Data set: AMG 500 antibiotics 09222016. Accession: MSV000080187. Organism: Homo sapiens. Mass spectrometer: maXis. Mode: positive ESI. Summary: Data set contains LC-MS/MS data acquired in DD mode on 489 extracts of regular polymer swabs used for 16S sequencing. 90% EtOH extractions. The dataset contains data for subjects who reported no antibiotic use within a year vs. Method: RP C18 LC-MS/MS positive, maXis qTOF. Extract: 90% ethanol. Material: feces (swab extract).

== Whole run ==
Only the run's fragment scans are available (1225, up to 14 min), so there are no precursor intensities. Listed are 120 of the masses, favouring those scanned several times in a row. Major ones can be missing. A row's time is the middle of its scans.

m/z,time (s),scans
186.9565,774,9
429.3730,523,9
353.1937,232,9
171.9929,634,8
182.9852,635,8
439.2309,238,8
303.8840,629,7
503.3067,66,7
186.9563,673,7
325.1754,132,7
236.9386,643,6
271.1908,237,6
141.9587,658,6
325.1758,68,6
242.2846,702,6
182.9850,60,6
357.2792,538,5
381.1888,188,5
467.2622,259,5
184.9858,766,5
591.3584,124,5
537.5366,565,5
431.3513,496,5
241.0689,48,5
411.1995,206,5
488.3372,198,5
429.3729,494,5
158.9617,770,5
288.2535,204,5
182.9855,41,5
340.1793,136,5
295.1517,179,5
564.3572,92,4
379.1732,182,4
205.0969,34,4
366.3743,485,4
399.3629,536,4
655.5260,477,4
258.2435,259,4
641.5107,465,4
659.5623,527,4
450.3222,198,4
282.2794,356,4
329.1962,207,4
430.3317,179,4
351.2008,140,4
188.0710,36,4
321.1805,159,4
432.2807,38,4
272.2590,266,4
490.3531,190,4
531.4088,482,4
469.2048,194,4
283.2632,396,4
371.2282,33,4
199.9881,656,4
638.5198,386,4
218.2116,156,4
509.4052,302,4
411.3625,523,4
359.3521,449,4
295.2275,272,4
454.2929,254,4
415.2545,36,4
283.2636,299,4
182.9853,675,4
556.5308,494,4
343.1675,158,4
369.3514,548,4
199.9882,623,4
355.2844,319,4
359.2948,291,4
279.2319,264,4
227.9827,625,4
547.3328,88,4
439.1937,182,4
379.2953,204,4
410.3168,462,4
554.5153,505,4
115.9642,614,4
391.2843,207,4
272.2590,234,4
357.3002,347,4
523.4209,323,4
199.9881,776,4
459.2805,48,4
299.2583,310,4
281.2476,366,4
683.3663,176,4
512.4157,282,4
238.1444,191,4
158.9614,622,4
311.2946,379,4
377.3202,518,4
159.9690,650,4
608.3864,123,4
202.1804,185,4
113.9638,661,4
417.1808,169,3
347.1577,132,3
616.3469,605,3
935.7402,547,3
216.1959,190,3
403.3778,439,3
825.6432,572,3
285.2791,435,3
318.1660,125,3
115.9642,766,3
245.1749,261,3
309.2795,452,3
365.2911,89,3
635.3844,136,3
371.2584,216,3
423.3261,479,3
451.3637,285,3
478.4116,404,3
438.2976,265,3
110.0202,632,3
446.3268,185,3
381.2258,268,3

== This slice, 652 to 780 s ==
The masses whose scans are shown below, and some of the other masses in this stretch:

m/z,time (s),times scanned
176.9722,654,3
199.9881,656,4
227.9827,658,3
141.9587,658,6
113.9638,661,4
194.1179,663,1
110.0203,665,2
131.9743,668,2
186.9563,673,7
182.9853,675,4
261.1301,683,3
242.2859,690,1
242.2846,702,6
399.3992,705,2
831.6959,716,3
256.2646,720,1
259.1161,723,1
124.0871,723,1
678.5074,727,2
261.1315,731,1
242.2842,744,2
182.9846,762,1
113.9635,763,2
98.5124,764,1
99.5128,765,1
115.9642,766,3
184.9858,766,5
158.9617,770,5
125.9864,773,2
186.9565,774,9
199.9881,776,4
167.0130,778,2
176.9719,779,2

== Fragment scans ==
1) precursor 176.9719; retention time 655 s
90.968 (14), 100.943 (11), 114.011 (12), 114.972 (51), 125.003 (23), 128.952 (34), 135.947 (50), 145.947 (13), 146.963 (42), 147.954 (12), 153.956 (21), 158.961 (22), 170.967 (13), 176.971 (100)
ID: Likely iron adduct ion: FeC3H7NO4+.

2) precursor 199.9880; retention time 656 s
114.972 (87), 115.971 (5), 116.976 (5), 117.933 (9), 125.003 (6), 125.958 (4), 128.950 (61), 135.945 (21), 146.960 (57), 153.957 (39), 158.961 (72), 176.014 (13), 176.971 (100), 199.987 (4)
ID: Likely inorganic or metal-containing ion.

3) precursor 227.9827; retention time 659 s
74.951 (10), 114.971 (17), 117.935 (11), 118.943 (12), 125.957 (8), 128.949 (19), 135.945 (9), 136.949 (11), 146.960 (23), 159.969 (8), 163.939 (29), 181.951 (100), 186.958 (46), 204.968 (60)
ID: Likely inorganic or metal-containing ion.

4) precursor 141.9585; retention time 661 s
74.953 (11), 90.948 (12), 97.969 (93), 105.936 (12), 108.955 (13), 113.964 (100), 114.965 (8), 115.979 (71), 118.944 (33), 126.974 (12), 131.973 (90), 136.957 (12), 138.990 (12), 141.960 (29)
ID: Likely inorganic or metal-containing ion.

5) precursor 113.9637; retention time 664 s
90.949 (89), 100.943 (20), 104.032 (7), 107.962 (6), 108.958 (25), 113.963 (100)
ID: Likely iron adduct ion: FeC2H4NO+.

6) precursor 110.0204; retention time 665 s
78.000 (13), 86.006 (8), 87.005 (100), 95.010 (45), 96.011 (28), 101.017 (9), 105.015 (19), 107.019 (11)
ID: Likely inorganic or metal-containing ion. This scan alone may not settle the call.

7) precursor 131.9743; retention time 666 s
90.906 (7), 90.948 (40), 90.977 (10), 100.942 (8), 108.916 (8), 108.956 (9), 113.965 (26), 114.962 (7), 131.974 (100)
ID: Likely inorganic or metal-containing ion.

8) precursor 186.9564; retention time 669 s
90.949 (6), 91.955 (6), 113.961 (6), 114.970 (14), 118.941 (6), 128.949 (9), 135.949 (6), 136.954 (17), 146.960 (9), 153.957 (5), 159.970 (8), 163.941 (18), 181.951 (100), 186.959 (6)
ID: Likely inorganic or metal-containing ion.

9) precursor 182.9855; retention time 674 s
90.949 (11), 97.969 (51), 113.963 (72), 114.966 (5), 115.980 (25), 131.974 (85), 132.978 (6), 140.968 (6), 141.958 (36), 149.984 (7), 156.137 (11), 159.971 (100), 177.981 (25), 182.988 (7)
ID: Likely inorganic or metal-containing ion.

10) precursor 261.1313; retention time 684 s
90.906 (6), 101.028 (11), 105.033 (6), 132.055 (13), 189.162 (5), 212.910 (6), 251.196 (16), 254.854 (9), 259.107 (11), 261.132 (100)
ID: Tentative composition C10H22NaO6+. This ion alone may not settle the call.

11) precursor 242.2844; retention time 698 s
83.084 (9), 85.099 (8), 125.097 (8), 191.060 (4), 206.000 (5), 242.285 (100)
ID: Ion formula C16H36N+; adduct and structure open.

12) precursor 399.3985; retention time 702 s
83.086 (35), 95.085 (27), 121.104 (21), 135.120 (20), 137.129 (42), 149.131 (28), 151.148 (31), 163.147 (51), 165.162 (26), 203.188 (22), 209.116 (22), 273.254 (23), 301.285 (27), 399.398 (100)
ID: Tentative composition C29H51+. Much of the strong signal is not assigned to this ion.

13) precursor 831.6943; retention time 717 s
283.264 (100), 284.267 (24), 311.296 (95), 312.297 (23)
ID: Tentative composition C48H95O10+. This ion alone may not settle the call.
Fragment ions:
  283.264 = C18H35O2+
  311.296 = C20H39O2+

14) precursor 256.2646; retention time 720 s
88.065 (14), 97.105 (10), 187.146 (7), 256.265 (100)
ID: Tentative composition C16H34NO+.

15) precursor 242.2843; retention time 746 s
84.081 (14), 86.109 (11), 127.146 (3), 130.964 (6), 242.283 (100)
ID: Ion formula C16H36N+; adduct and structure open.

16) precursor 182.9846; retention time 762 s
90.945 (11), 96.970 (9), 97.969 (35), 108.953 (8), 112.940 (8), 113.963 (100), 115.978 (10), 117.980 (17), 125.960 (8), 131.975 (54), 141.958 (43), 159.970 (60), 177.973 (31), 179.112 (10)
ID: Likely inorganic or metal-containing ion.

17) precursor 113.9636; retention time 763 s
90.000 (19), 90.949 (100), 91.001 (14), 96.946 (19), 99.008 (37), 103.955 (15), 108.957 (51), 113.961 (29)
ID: Likely inorganic or metal-containing ion.

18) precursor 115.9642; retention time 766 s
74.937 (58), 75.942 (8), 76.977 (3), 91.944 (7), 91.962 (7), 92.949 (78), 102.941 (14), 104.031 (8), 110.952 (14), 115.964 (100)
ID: Likely inorganic or metal-containing ion.

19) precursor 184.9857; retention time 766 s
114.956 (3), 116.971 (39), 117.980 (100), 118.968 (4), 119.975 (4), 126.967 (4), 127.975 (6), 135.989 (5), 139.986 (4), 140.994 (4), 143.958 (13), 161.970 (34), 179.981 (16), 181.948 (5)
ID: Likely inorganic or metal-containing ion.

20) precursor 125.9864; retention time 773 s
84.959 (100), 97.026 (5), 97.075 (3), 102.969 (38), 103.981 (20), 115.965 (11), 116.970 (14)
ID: Likely inorganic or metal-containing ion.

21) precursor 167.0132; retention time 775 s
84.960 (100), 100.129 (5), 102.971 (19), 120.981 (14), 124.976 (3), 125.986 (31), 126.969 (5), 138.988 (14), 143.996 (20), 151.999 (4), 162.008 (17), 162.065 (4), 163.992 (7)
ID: Likely inorganic or metal-containing ion.

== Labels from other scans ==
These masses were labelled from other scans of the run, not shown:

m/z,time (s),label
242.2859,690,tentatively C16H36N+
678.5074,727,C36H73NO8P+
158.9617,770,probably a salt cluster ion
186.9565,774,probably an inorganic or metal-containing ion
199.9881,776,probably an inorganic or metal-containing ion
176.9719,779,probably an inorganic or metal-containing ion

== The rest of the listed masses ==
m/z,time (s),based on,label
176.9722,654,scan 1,probably an iron adduct ion
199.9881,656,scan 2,probably an inorganic or metal-containing ion
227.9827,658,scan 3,probably an inorganic or metal-containing ion
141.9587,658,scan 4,probably an inorganic or metal-containing ion
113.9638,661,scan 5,probably an iron adduct ion
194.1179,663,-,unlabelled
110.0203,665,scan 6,probably an inorganic or metal-containing ion
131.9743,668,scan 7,probably an inorganic or metal-containing ion
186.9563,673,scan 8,probably an inorganic or metal-containing ion
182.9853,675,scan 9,probably an inorganic or metal-containing ion
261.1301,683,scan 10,tentatively C10H22NaO6+
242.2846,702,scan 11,probably C16H36N+
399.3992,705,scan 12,tentatively C29H51+ (the spectrum may be mixed)
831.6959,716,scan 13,tentatively C48H95O10+
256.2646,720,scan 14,tentatively C16H34NO+
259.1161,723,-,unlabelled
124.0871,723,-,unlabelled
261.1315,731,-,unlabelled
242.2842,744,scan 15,probably C16H36N+
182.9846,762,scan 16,probably an inorganic or metal-containing ion
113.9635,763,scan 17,probably an inorganic or metal-containing ion
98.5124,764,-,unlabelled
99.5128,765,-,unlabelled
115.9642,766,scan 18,probably an inorganic or metal-containing ion
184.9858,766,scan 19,probably an inorganic or metal-containing ion
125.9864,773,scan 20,probably an inorganic or metal-containing ion
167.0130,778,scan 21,probably an inorganic or metal-containing ion